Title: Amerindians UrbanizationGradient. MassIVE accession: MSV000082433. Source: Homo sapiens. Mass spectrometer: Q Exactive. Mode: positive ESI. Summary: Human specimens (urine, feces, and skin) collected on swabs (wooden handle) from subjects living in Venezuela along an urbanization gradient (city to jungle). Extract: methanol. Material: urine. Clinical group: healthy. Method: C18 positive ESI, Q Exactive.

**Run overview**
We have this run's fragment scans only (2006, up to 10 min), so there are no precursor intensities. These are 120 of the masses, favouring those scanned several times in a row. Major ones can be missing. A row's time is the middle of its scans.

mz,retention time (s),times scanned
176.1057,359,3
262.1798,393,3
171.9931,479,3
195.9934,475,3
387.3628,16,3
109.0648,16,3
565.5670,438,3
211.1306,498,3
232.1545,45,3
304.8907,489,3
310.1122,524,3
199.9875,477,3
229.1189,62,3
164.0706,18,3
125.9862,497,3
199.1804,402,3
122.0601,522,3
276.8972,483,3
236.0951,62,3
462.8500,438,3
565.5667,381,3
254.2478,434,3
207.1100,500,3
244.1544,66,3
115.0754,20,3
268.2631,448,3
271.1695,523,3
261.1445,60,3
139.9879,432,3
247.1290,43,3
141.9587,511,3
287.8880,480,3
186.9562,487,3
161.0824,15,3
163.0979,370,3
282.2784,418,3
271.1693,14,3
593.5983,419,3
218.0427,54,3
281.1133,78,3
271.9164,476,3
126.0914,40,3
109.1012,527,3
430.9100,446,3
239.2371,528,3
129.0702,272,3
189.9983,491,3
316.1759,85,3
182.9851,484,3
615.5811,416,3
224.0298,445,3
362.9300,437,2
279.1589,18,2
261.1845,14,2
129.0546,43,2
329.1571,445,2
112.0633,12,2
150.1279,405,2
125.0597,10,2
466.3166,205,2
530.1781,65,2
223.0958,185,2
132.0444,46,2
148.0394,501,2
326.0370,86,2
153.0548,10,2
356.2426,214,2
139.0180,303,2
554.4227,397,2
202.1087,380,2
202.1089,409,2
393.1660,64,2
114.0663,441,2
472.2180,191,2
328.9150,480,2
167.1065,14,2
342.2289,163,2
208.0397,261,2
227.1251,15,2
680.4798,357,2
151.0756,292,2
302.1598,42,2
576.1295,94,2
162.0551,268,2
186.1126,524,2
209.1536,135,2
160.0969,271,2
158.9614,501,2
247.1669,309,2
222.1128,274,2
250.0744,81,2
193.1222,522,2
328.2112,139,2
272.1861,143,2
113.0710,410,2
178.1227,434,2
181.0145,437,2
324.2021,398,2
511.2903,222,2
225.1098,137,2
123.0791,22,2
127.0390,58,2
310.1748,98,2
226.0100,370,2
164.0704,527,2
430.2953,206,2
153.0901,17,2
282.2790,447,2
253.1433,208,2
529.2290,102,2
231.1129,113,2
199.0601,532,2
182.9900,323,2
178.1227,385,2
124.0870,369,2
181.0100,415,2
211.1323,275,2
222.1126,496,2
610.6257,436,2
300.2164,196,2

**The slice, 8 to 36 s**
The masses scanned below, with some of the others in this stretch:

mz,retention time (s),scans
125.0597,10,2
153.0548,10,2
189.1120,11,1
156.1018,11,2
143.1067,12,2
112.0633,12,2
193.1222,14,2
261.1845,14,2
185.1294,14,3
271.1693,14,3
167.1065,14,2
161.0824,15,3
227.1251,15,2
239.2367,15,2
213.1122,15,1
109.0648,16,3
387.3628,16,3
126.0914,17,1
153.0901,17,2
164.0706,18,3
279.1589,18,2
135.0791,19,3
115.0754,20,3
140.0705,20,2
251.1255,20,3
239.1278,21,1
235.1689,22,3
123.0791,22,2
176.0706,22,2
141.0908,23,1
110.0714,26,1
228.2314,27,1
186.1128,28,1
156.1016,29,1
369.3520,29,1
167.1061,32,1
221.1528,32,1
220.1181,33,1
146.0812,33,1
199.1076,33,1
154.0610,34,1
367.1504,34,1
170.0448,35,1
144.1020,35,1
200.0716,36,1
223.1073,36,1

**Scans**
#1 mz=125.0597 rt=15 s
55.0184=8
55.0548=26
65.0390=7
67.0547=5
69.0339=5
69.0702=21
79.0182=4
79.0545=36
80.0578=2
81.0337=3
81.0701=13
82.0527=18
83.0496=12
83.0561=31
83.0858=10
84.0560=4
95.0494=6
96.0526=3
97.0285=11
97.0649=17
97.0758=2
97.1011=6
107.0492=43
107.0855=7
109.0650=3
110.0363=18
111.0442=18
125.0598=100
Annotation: Likely formula C7H8O2 ([M+H]+, ion C7H9O2+). (p = 0.92).
Ranked candidates for C7H8O2 [M+H]+:
Methylhydroquinone, Cc1cc(O)ccc1O: 0.11
Guaiacol, COc1ccccc1O: 0.11
Gastrodigenin, OCc1ccc(O)cc1: 0.07
3-methylcatechol, Cc1cccc(O)c1O: 0.07
4-Methylcatechol, Cc1ccc(O)c(O)c1: 0.07
something else: 0.57
Peaks:
125.0598 precursor
111.0442 C6H7O2+ loss of CH2
110.0363 C6H6O2+•
107.0492 C7H7O+ loss of H2O
97.0649 C6H9O+ loss of CO
97.0285 C5H5O2+ loss of C2H4
95.0494 C6H7O+ loss of CH2O
83.0496 C5H7O+ loss of C2H2O
81.0701 C6H9+ loss of CO2
81.0337 C5H5O+ loss of C2H4O
79.0545 C6H7+ loss of CH2O2
79.0182 C5H3O+ loss of C2H6O
69.0702 C5H9+ loss of C2O2
69.0339 C4H5O+ loss of C3H4O
67.0547 C5H7+ loss of C2H2O2
65.0390 C5H5+ loss of C2H4O2
55.0548 C4H7+ loss of C3H2O2
55.0184 C3H3O+ loss of C4H6O

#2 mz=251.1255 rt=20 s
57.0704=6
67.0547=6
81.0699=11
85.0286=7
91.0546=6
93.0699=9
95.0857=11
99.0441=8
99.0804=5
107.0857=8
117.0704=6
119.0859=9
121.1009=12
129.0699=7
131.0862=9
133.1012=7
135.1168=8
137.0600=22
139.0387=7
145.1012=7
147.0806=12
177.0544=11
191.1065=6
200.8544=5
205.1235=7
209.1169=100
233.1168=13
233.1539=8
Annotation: Probably not a sample metabolite as such: magnesium adduct ion, MgC14H17N3+. (p = 0.52)

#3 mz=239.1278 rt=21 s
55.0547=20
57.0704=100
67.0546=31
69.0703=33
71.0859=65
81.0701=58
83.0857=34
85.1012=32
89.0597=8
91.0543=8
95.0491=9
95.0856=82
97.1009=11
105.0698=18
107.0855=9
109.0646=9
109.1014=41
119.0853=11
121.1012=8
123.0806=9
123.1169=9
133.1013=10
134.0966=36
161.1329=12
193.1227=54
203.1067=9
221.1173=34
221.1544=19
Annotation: Likely formula C13H18O4 ([M+H]+, ion C13H19O4+). (p = 0.81).
Peaks:
221.1173 C13H17O3+ loss of H2O
203.1067 C13H15O2+ loss of 2 H2O
193.1227 C12H17O2+ loss of CH2O2
161.1329 C12H17+ loss of CH2O4
133.1013 C10H13+
123.1169 C9H15+
123.0806 C8H11O+
121.1012 C9H13+
119.0853 C9H11+
109.1014 C8H13+
109.0646 C7H9O+
107.0855 C8H11+
105.0698 C8H9+
97.1009 C7H13+
95.0856 C7H11+
95.0491 C6H7O+
91.0543 C7H7+
89.0597 C4H9O2+
85.1012 C6H13+
83.0857 C6H11+
81.0701 C6H9+
71.0859 C5H11+
69.0703 C5H9+
67.0546 C5H7+
57.0704 C4H9+
55.0547 C4H7+

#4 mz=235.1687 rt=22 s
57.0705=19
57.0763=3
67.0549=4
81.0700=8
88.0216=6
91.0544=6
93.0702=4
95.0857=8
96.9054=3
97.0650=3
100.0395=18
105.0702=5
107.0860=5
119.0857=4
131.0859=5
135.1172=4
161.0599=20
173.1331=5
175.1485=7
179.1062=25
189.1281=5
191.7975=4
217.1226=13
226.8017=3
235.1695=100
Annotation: Likely formula C15H22O2 ([M+H]+, ion C15H23O2+). (p = 0.74).
Peaks:
235.1695 precursor
189.1281 C13H17O+ loss of C2H6O
179.1062 C11H15O2+ loss of C4H8
175.1485 C13H19+ loss of C2H4O2
173.1331 C13H17+ loss of C2H6O2
135.1172 C10H15+
131.0859 C10H11+
119.0857 C9H11+
107.0860 C8H11+
105.0702 C8H9+
97.0650 C6H9O+
95.0857 C7H11+
93.0702 C7H9+
91.0544 C7H7+
81.0700 C6H9+
67.0549 C5H7+
57.0705 C4H9+

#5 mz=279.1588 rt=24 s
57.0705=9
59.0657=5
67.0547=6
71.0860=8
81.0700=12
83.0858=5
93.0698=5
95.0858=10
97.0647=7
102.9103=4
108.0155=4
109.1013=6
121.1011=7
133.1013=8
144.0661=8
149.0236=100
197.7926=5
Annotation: Likely formula C16H22O4 ([M+H]+, ion C16H23O4+). (p = 0.96). Class: Benzene and substituted derivatives.
Peaks:
149.0236 C8H5O3+
133.1013 C10H13+
121.1011 C9H13+
109.1013 C8H13+
97.0647 C6H9O+
95.0858 C7H11+
93.0698 C7H9+
83.0858 C6H11+
81.0700 C6H9+
71.0860 C5H11+
67.0547 C5H7+
57.0705 C4H9+

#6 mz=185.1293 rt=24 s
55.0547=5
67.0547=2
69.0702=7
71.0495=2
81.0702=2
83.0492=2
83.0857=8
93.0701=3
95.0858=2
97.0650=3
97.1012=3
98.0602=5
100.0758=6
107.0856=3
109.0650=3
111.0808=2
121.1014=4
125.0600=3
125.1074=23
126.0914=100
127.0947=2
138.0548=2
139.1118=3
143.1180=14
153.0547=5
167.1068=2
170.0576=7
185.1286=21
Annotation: Likely formula C9H16N2O2 ([M+H]+, ion C9H17N2O2+). (p = 0.81).
Ranked candidates for C9H16N2O2 [M+H]+:
N-[3-(2-oxopyrrolidin-1-yl)propyl]acetamide, CC(=O)NCCCN1CCCC1=O: 0.36
something else: 0.64
Peaks:
185.1286 precursor
143.1180 C7H15N2O+ loss of C2H2O
126.0914 C7H12NO+ loss of C2H5NO
125.1074 C7H13N2+ loss of C2H4O2
100.0758 C5H10NO+ loss of C4H7NO
98.0602 C5H8NO+ loss of C4H9NO
83.0857 C6H11+
69.0702 C5H9+
55.0547 C4H7+

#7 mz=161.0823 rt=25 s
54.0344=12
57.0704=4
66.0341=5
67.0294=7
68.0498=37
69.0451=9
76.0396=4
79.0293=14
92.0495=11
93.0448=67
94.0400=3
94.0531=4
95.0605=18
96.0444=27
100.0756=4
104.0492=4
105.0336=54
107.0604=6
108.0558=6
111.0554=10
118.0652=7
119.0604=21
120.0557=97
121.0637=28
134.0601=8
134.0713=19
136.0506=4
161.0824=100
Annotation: Tentative composition C8H9N4+. (p = 0.78).
Peaks:
161.0824 precursor
134.0713 C7H8N3+ loss of HCN
121.0637 C6H7N3+•
120.0557 C6H6N3+ loss of C2H3N
119.0604 C7H7N2+ loss of CH2N2
108.0558 C5H6N3+ loss of C3H3N
107.0604 C6H7N2+ loss of C2H2N2
95.0605 C5H7N2+ loss of C3H2N2
93.0448 C5H5N2+ loss of C3H4N2
92.0495 C6H6N+ loss of C2H3N3
79.0293 C4H3N2+ loss of C4H6N2
69.0451 C3H5N2+ loss of C5H4N2
68.0498 C4H6N+ loss of C4H3N3
67.0294 C3H3N2+ loss of C5H6N2
66.0341 C4H4N+ loss of C4H5N3
54.0344 C3H4N+

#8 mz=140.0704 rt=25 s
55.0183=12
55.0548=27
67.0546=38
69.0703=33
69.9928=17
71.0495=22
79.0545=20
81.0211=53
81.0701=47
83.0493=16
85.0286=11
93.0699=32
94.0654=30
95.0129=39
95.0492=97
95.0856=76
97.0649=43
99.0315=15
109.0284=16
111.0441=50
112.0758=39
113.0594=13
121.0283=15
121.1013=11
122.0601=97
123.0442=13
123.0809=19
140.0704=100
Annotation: Ion formula C7H10NO2+; adduct and structure open. (p = 0.98).
Peaks:
140.0704 precursor
123.0442 C7H7O2+ loss of NH3
122.0601 C7H8NO+ loss of H2O
113.0594 C6H9O2+ loss of HCN
112.0758 C6H10NO+ loss of CO
111.0441 C6H7O2+ loss of CH3N
109.0284 C6H5O2+ loss of CH5N
97.0649 C6H9O+ loss of HNCO
95.0492 C6H7O+ loss of CH3NO
95.0129 C5H3O2+ loss of C2H7N
94.0654 C6H8N+ loss of CH2O2
85.0286 C4H5O2+ loss of C3H5N
83.0493 C5H7O+ loss of C2H3NO
81.0701 C6H9+ loss of CHNO2
81.0211 C4H3NO+•
79.0545 C6H7+ loss of CH3NO2
71.0495 C4H7O+ loss of C3H3NO
69.9928 C2NO2+ loss of C5H10
69.0703 C5H9+ loss of C2HNO2
67.0546 C5H7+ loss of C2H3NO2
55.0548 C4H7+ loss of C3H3NO2
55.0183 C3H3O+ loss of C4H7NO

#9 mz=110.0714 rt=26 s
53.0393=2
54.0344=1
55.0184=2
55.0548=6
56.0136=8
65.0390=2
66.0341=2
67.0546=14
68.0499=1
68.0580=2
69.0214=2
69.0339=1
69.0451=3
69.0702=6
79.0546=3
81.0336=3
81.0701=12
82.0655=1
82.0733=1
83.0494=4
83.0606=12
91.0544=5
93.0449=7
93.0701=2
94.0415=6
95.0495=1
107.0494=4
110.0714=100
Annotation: Likely formula C5H7N3 ([M+H]+, ion C5H8N3+).

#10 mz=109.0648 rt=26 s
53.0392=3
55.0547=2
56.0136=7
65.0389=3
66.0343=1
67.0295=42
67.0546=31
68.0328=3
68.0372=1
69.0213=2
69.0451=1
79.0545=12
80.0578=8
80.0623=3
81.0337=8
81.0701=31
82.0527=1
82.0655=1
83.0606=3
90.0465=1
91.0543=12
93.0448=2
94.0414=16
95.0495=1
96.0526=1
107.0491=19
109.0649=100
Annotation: Ion formula C7H9O+; adduct and structure open. Possibly formed in the source. (p = 1.00).
Peaks:
109.0649 precursor
94.0414 C6H6O+•
91.0543 C7H7+ loss of H2O
81.0701 C6H9+ loss of CO
81.0337 C5H5O+ loss of C2H4
79.0545 C6H7+ loss of CH2O
67.0546 C5H7+ loss of C2H2O
65.0389 C5H5+ loss of C2H4O
55.0547 C4H7+ loss of C3H2O
53.0392 C4H5+ loss of C3H4O

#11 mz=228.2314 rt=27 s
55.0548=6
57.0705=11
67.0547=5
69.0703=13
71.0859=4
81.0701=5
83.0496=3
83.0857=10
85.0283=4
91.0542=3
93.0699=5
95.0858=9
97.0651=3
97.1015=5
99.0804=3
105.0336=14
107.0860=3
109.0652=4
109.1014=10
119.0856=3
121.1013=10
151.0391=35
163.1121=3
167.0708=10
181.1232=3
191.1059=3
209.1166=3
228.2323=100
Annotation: Ion formula C14H30NO+; adduct and structure open. This scan alone may not settle the call. (p = 0.91).
Peaks:
228.2323 precursor
121.1013 C9H13+
109.1014 C8H13+
107.0860 C8H11+
99.0804 C6H11O+
97.1015 C7H13+
97.0651 C6H9O+
95.0858 C7H11+
93.0699 C7H9+
83.0857 C6H11+
83.0496 C5H7O+
81.0701 C6H9+
71.0859 C5H11+
69.0703 C5H9+
67.0547 C5H7+
57.0705 C4H9+
55.0548 C4H7+

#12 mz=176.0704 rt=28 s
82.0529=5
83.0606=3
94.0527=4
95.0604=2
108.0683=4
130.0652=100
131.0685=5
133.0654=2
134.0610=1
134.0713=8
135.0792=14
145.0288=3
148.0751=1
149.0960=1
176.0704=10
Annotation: Likely formula C10H9NO2 ([M+H]+, ion C10H10NO2+). (p = 1.00). Class: Indoles and derivatives.
Ranked candidates for C10H9NO2 [M+H]+:
Indole-3-acetic acid, O=C(O)Cc1c[nH]c2ccccc12: 0.44
something else: 0.56
Peaks:
176.0704 precursor
130.0652 C9H8N+ loss of CH2O2

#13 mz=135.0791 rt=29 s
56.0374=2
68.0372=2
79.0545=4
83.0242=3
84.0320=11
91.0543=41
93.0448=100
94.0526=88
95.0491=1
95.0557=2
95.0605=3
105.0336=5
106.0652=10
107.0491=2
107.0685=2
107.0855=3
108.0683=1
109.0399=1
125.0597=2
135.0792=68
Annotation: Fragments with one fitting formula: 106.0652 C7H8N+, 93.0448 C5H5N2+, 91.0543 C7H7+. Possible markers: 91.0543 (benzyl or tropylium).

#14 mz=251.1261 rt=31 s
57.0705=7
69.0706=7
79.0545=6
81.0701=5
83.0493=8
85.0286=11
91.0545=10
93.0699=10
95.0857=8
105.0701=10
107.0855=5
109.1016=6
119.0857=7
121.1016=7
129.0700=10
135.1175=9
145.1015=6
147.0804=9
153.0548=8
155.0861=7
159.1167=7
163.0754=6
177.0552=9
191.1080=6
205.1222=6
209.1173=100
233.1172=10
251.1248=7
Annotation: Likely formula C12H20O4 ([M+Na]+, ion C12H20NaO4+). This ion alone may not settle the call. (p = 0.74).
Peaks:
251.1248 precursor
209.1173 C12H17O3+
163.0754 C10H11O2+
159.1167 C12H15+
155.0861 C12H11+
153.0548 C8H9O3+
147.0804 C10H11O+
145.1015 C11H13+
135.1175 C10H15+
129.0700 C10H9+
121.1016 C9H13+
119.0857 C9H11+
109.1016 C8H13+
107.0855 C8H11+
105.0701 C8H9+
95.0857 C7H11+
93.0699 C7H9+
91.0545 C7H7+
85.0286 C4H5O2+
83.0493 C5H7O+
81.0701 C6H9+
79.0545 C6H7+
69.0706 C5H9+
57.0705 C4H9+

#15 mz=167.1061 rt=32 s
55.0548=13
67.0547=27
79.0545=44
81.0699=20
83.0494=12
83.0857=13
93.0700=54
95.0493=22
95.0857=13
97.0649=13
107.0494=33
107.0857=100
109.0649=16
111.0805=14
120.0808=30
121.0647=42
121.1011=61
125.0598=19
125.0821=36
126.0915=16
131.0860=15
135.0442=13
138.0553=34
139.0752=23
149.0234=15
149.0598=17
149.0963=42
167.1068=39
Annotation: Precursor loses H2O to 149.0963, CH2O2 to 121.1011, C2H6O to 121.0647, C2H4O2 to 107.0857. Fragments with one fitting formula: 149.0963 C10H13O+, 121.1011 C9H13+, 120.0808 C8H10N+, 107.0857 C8H11+, 107.0494 C7H7O+, 97.0649 C6H9O+, 95.0857 C7H11+, 95.0493 C6H7O+, 93.0700 C7H9+, 83.0857 C6H11+, 83.0494 C5H7O+, 81.0699 C6H9+, 79.0545 C6H7+, 67.0547 C5H7+, 55.0548 C4H7+. Possible markers: 120.0808 (phenylalanine immonium).

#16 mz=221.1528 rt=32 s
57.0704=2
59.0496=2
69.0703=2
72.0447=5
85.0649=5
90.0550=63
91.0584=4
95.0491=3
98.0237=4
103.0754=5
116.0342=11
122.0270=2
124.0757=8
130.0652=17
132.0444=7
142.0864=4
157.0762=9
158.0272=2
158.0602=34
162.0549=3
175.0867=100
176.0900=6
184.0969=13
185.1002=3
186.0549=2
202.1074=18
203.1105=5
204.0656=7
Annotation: Tentative composition C14H21O2+. This scan alone may not settle the call. Much of the strong signal is not assigned to this ion.

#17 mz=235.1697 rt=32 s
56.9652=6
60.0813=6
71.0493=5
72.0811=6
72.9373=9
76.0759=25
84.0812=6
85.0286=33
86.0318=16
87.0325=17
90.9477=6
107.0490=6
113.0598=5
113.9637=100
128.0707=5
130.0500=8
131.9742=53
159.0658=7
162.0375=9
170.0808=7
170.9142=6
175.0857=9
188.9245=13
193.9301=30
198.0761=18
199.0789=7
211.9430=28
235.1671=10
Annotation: Tentative composition C15H23O2+. Much of the strong signal is not assigned to this ion.

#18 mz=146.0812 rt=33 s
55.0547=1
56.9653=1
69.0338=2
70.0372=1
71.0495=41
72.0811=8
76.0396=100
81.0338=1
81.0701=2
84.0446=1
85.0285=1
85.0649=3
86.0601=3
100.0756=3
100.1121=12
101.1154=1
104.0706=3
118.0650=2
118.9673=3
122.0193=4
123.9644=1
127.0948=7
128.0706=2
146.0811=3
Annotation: [M+H]+ of C6H11NO3; best candidate, uncertain: N-Isobutyrylglycine, CC(C)C(=O)NCC(=O)O. (p = 0.65). Class: Carboxylic acids and derivatives.
Ranked candidates for C6H11NO3 [M+H]+:
N-Isobutyrylglycine, CC(C)C(=O)NCC(=O)O: 0.65
N-butyrylglycine, CCCC(=O)NCC(=O)O: 0.11
something else: 0.24
Peaks:
146.0811 precursor
76.0396 C2H6NO2+ loss of C4H6O
72.0811 C4H10N+ loss of C2H2O3
71.0495 C4H7O+ loss of C2H5NO2

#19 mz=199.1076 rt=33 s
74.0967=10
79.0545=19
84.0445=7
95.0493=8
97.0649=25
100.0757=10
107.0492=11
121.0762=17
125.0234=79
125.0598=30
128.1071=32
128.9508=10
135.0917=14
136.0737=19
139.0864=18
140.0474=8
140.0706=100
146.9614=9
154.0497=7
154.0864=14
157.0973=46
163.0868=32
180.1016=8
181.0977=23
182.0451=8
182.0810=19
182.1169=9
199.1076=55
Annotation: Likely formula C9H14N2O3 ([M+H]+, ion C9H15N2O3+). (p = 0.73).
Peaks:
199.1076 precursor
182.0810 C9H12NO3+ loss of NH3
181.0977 C9H13N2O2+ loss of H2O
163.0868 C9H11N2O+ loss of 2 H2O
157.0973 C7H13N2O2+ loss of C2H2O
154.0864 C8H12NO2+ loss of CH3NO
154.0497 C7H8NO3+ loss of C2H7N
140.0706 C7H10NO2+ loss of C2H5NO
139.0864 C7H11N2O+ loss of C2H4O2
135.0917 C8H11N2+ loss of CH2O2 + H2O
128.1071 C7H14NO+ loss of C2HNO2
125.0598 C7H9O2+ loss of C2H6N2O
125.0234 C6H5O3+ loss of C3H10N2
121.0762 C7H9N2+ loss of C2H6O3
107.0492 C7H7O+ loss of C2H8N2O2
100.0757 C5H10NO+ loss of C4H5NO2
97.0649 C6H9O+
95.0493 C6H7O+
84.0445 C4H6NO+
79.0545 C6H7+
74.0967 C4H12N+

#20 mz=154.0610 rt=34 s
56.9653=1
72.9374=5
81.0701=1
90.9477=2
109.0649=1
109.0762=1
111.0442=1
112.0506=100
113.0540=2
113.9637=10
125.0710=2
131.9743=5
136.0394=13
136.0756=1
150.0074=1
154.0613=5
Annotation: [M+H]+ of C6H7N3O2; best candidate, uncertain: N-(2-oxo-1H-pyrimidin-6-yl)acetamide, CC(=O)Nc1ccnc(=O)[nH]1. (p = 0.50).
Ranked candidates for C6H7N3O2 [M+H]+:
N-(2-oxo-1H-pyrimidin-6-yl)acetamide, CC(=O)Nc1ccnc(=O)[nH]1: 0.50
something else: 0.50
Peaks:
154.0613 precursor
112.0506 C4H6N3O+ loss of C2H2O

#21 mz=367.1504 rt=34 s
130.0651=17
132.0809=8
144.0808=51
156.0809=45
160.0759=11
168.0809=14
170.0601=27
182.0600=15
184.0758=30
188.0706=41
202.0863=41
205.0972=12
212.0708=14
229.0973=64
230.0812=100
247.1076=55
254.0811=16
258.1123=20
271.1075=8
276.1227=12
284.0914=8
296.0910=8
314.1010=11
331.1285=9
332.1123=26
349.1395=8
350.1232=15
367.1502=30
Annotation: Formula only (level 4): C17H22N2O7, [M+H]+.
Peaks:
367.1502 precursor
350.1232 C17H20NO7+ loss of NH3
349.1395 C17H21N2O6+ loss of H2O
332.1123 C17H18NO6+ loss of H2O + NH3
331.1285 C17H19N2O5+ loss of 2 H2O
314.1010 C17H16NO5+ loss of 2 H2O + NH3
296.0910 C17H14NO4+
284.0914 C16H14NO4+
276.1227 C15H18NO4+ loss of C2H5NO3
271.1075 C15H15N2O3+
258.1123 C15H16NO3+
254.0811 C15H12NO3+
247.1076 C13H15N2O3+
230.0812 C13H12NO3+
229.0973 C13H13N2O2+
205.0972 C11H13N2O2+
202.0863 C12H12NO2+
188.0706 C11H10NO2+
184.0758 C12H10NO+
182.0600 C12H8NO+
170.0601 C11H8NO+
168.0809 C12H10N+
160.0759 C10H10NO+
156.0809 C11H10N+
144.0808 C10H10N+
132.0809 C9H10N+
130.0651 C9H8N+

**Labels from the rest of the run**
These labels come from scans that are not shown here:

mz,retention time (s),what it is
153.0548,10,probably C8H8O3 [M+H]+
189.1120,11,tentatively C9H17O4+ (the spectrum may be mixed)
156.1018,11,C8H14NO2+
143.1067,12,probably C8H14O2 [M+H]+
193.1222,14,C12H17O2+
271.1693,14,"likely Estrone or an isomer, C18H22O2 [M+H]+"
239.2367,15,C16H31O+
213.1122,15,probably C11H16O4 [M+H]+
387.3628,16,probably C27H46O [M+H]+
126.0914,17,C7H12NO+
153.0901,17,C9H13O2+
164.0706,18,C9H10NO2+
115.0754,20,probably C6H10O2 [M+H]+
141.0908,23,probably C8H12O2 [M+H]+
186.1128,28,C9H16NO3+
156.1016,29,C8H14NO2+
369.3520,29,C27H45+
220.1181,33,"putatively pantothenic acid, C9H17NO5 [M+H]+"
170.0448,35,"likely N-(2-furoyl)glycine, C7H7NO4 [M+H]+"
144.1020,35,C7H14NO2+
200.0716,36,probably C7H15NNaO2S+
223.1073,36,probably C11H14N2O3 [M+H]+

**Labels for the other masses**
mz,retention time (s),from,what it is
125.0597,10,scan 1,probably C7H8O2 [M+H]+
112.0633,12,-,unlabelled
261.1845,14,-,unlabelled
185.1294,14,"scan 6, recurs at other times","probably C9H16N2O2 [M+H]+ (perhaps background, or a peak's tail)"
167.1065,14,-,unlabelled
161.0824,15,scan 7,tentatively C8H9N4+
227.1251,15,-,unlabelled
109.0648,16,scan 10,C7H9O+
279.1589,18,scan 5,probably C16H22O4 [M+H]+
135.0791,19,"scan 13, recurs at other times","unlabelled (perhaps background, or a peak's tail)"
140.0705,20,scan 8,C7H10NO2+
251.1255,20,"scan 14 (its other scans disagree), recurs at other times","probably C12H20O4 [M+Na]+ (perhaps background, or a peak's tail)"
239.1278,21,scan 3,probably C13H18O4 [M+H]+
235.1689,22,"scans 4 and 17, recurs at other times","probably C15H22O2 [M+H]+ (perhaps background, or a peak's tail)"
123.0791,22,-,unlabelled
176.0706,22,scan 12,probably C10H9NO2 [M+H]+
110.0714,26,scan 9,probably C5H7N3 [M+H]+
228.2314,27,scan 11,probably C14H30NO+
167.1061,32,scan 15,unlabelled
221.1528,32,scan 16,tentatively C14H21O2+ (the spectrum may be mixed)
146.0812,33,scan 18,"tentatively N-Isobutyrylglycine, C6H11NO3 [M+H]+"
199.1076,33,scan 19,probably C9H14N2O3 [M+H]+
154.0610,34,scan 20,"tentatively N-(2-oxo-1H-pyrimidin-6-yl)acetamide, C6H7N3O2 [M+H]+"
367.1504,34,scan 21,probably C17H22N2O7 [M+H]+